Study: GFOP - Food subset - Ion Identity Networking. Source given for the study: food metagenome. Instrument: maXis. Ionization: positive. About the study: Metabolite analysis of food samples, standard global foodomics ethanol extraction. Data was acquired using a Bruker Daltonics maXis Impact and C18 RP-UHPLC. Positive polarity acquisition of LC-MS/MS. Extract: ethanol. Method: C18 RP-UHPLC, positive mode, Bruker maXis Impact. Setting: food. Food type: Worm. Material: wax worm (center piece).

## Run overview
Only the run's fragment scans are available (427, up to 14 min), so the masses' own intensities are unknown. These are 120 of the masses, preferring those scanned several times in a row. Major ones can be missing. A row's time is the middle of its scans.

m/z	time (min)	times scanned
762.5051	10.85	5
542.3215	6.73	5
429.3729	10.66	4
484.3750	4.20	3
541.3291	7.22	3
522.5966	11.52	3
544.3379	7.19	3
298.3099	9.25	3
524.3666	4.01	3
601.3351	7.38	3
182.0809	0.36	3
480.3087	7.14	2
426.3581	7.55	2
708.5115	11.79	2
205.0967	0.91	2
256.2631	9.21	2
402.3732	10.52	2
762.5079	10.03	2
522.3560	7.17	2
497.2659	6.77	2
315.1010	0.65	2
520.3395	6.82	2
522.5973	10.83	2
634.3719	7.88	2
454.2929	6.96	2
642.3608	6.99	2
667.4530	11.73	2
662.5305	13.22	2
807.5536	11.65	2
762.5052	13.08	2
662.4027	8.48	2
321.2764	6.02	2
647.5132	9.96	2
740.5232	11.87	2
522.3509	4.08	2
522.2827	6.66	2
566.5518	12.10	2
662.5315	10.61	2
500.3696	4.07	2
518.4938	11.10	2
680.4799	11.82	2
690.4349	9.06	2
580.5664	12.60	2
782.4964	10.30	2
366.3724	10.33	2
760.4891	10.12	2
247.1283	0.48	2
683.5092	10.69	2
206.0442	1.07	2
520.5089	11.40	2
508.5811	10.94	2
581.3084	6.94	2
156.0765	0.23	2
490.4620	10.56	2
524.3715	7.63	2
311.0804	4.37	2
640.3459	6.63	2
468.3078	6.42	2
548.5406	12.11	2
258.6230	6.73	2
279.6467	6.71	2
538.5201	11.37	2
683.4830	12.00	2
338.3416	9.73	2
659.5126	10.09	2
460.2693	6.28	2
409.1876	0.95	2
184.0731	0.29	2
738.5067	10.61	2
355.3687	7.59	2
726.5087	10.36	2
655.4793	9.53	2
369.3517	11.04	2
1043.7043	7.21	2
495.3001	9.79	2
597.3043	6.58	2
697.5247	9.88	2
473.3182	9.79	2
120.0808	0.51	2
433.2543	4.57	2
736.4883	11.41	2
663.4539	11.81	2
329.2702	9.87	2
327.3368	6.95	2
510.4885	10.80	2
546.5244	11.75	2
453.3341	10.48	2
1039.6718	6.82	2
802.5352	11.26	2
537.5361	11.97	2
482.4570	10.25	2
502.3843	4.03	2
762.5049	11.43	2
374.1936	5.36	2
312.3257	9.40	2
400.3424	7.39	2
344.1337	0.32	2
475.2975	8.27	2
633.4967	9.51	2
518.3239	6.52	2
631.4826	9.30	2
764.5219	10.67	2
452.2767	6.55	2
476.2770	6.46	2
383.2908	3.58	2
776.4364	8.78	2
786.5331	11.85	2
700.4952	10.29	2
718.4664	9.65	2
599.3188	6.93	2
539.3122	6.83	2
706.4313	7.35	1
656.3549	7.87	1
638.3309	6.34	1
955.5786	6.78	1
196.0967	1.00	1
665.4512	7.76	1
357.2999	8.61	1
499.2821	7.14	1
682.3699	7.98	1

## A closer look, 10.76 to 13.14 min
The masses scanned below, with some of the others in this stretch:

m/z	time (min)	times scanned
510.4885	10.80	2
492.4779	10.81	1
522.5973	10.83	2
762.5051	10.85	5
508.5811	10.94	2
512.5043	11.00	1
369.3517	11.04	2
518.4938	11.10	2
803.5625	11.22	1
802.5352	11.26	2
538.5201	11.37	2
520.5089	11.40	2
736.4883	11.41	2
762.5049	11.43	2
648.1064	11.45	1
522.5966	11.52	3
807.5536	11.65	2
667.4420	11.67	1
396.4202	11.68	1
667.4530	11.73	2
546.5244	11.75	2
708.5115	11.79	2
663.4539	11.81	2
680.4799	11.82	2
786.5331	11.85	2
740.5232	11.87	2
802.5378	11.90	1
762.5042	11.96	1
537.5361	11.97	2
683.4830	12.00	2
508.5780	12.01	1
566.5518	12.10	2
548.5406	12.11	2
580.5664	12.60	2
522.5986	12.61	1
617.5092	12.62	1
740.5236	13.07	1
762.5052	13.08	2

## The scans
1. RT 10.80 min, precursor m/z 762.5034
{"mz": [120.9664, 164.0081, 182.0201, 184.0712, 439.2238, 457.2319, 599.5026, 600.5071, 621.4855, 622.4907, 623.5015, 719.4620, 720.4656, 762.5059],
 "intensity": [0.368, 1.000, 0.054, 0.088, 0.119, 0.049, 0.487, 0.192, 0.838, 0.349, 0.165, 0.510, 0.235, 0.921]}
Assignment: Composition C41H74NNaO8P+; not identified further. Class: Glycerophospholipids.

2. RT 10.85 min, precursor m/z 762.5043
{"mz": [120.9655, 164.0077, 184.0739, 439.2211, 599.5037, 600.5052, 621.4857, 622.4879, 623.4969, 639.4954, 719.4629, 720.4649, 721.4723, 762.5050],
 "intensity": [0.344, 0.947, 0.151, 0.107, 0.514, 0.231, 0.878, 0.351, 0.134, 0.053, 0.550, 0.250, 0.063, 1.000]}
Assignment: Composition C41H74NNaO8P+; not identified further. Class: Glycerophospholipids.

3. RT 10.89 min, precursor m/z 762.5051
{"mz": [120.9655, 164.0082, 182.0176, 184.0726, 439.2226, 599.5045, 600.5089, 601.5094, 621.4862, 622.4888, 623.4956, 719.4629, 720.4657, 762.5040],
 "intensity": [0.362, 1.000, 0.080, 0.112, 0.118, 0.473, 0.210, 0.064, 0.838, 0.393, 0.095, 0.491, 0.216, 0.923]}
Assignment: Composition C41H74NNaO8P+; not identified further.

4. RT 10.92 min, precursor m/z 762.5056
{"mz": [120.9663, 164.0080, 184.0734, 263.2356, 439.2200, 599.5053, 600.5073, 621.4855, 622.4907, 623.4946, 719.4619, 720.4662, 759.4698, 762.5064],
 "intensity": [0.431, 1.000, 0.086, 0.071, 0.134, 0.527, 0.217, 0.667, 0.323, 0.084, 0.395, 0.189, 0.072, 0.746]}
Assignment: Composition C41H74NNaO8P+; not identified further. Class: Glycerophospholipids.

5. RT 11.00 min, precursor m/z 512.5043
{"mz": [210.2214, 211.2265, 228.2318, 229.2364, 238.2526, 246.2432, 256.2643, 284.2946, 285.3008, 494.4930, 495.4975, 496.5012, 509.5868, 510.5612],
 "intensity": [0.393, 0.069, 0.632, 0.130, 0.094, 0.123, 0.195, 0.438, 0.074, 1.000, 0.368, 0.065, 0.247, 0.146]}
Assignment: A weak lead: Cer 32:0;O2, C32H65NO3, [M+H]+.

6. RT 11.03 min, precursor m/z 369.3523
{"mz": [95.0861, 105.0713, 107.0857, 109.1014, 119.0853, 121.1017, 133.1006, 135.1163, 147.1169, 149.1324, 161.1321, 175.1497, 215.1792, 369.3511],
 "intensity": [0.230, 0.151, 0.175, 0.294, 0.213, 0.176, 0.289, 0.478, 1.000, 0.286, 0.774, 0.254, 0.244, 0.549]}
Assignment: Composition C27H45+; not identified further. Class: Steroids and steroid derivatives.

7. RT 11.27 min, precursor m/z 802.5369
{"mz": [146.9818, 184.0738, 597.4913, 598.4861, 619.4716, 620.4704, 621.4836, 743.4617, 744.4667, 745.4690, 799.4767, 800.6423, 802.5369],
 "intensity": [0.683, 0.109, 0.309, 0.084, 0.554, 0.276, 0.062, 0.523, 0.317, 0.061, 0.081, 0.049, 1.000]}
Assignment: [M+Na]+ of PC 36:5, C44H78NO8P.

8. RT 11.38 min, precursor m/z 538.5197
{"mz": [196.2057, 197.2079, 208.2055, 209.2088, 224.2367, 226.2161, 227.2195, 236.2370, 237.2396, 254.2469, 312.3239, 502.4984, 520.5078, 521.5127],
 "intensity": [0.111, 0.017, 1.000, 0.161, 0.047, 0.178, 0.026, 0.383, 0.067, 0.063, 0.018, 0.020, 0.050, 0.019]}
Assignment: A weak lead: Cer 34:1;O2, C34H67NO3, [M+H]+.

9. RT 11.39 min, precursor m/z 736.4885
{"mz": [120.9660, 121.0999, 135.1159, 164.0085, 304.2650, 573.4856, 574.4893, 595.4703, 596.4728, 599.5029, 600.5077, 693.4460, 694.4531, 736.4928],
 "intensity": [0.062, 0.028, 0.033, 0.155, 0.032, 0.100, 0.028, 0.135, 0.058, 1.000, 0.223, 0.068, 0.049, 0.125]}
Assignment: Ion C39H72NNaO8P+, likely [M+Na]+ of C39H72NO8P; structure open. Class: Glycerophospholipids.

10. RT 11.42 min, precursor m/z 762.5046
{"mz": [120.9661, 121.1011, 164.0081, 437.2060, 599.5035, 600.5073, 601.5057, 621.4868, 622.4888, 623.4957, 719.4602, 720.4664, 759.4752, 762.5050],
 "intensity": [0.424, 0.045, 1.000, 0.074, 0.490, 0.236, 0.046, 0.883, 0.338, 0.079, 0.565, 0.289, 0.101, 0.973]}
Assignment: Ion C41H74NNaO8P+, likely [M+Na]+ of C41H74NO8P; structure open. Class: Glycerophospholipids.

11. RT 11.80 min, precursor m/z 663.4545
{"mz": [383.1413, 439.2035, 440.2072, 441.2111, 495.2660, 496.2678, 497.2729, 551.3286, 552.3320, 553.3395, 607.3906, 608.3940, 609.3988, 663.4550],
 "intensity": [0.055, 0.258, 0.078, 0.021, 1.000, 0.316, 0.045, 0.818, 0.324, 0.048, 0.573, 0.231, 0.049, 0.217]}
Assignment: [M+H]+ of Tris(2,4-di-tert-butylphenyl)phosphate (C42H63O4P); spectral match. CC(C)(C)c1ccc(OP(=O)(Oc2ccc(C(C)(C)C)cc2C(C)(C)C)Oc2ccc(C(C)(C)C)cc2C(C)(C)C)c(C(C)(C)C)c1

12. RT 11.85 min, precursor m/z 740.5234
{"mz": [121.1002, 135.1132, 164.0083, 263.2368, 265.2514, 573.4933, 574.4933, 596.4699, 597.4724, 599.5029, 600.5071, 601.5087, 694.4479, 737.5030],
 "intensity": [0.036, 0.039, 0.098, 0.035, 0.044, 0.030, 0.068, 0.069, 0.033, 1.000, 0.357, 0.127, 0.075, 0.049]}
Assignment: PE 36:4, C41H74NO8P, [M+H]+; phosphatidylethanolamine by its class-specific fragments.

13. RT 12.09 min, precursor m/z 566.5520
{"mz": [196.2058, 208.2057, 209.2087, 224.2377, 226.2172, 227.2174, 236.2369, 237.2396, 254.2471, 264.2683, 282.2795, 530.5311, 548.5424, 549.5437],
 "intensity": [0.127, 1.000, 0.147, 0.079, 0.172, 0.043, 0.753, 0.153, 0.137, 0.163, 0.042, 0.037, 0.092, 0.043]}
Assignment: Ion C36H72NO3+, likely [M+H]+ of C36H71NO3; structure open.

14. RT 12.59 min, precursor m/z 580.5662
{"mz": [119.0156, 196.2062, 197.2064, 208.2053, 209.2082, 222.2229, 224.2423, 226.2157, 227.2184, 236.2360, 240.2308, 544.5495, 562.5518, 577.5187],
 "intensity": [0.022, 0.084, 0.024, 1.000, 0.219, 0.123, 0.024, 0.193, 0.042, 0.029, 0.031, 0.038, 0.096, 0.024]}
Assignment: Probably Cer 37:1;O2, C37H73NO3, as [M+H]+. This scan alone may not settle the call.

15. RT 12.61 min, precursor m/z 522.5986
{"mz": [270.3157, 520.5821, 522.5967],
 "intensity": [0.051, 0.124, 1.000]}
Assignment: Composition C36H76N+; not identified further. This scan alone may not settle the call.

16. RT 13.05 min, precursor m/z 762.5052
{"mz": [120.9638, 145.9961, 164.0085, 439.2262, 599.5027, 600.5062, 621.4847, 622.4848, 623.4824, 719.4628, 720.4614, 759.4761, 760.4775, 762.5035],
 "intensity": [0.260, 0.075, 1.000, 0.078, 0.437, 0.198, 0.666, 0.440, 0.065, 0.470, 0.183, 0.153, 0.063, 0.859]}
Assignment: Ion C41H74NNaO8P+, likely [M+Na]+ of C41H74NO8P; structure open. Class: Glycerophospholipids.

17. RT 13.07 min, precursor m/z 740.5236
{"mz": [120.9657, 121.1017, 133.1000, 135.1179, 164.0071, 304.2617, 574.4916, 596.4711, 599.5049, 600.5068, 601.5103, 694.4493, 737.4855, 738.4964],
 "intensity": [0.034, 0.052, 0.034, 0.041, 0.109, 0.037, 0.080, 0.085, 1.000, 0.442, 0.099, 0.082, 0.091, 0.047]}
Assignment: Appears at about the same time as scan 16, and together they fit one molecule, C41H74NO8P, as [M+Na]+ there and [M+H]+ here. PE 36:4, C41H74NO8P, [M+H]+; phosphatidylethanolamine by its class-specific fragments.

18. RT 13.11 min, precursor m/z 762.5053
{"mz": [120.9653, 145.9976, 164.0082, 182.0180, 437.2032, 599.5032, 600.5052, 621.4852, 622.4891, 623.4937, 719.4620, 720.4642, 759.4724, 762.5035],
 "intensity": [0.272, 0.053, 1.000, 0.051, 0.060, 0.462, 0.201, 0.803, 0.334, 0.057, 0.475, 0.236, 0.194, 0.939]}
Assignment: Comes out with scan 17, and together they fit one molecule, C41H74NO8P, as [M+H]+ there and [M+Na]+ here. That would make the ion C41H74NNaO8P+.

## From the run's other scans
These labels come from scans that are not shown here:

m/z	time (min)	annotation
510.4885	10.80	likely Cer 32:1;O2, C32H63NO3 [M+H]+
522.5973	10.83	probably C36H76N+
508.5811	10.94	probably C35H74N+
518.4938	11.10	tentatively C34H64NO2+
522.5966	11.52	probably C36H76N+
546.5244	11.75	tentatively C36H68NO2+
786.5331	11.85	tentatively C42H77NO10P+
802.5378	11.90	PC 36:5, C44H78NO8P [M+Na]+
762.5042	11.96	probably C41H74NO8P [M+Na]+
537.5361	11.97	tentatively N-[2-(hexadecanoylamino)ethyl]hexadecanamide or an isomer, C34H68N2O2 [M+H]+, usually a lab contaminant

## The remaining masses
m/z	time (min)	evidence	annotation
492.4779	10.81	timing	probably [M+H-H2O]+ of the molecule that gives 510.4885 (likely Cer 32:1;O2)
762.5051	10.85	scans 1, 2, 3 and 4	C41H74NNaO8P+
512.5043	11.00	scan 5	tentatively Cer 32:0;O2, C32H65NO3 [M+H]+
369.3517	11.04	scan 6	C27H45+
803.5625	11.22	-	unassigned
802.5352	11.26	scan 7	PC 36:5, C44H78NO8P [M+Na]+
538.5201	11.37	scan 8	tentatively Cer 34:1;O2, C34H67NO3 [M+H]+
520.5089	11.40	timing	probably [M+H-H2O]+ of the molecule that gives 538.5201 (tentatively Cer 34:1;O2)
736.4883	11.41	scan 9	probably C39H72NO8P [M+Na]+
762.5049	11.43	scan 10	probably C41H74NO8P [M+Na]+
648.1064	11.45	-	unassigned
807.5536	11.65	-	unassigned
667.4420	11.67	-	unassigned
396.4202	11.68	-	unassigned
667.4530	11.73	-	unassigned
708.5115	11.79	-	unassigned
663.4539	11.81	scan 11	putatively Tris(2,4-di-tert-butylphenyl)phosphate, C42H63O4P [M+H]+, usually a lab contaminant
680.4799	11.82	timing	probably [M+NH4]+ of the molecule that gives 663.4539 (putatively Tris(2,4-di-tert-butylphenyl)phosphate), usually a lab contaminant
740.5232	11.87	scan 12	PE 36:4, C41H74NO8P [M+H]+
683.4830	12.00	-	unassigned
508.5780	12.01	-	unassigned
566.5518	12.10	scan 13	probably C36H71NO3 [M+H]+
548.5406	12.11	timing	probably [M+H-H2O]+ of the molecule that gives 566.5518 (C36H71NO3)
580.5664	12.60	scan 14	likely Cer 37:1;O2, C37H73NO3 [M+H]+
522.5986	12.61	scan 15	probably C36H76N+
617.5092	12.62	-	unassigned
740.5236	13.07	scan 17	PE 36:4, C41H74NO8P [M+H]+
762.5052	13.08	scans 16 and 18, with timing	probably [M+Na]+ of the molecule that gives 740.5236 (PE 36:4)

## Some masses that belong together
- At 10.80 min, 2 masses probably come from one molecule, likely Cer 32:1;O2 (C32H63NO3): 510.4885 [M+H]+ and 492.4779 [M+H-H2O]+.
- At 11.37 min, 2 masses probably come from one molecule, tentatively Cer 34:1;O2 (C34H67NO3): 538.5201 [M+H]+ and 520.5089 [M+H-H2O]+.
- At 11.81 min, 2 masses probably come from one molecule, putatively Tris(2,4-di-tert-butylphenyl)phosphate (C42H63O4P), usually a lab contaminant: 663.4539 [M+H]+ and 680.4799 [M+NH4]+.
- At 12.10 min, 2 masses probably come from one molecule, C36H71NO3: 566.5518 [M+H]+ and 548.5406 [M+H-H2O]+.
- At 13.07 min, 2 masses probably come from one molecule, PE 36:4 (C41H74NO8P): 740.5236 [M+H]+ and 762.5052 [M+Na]+.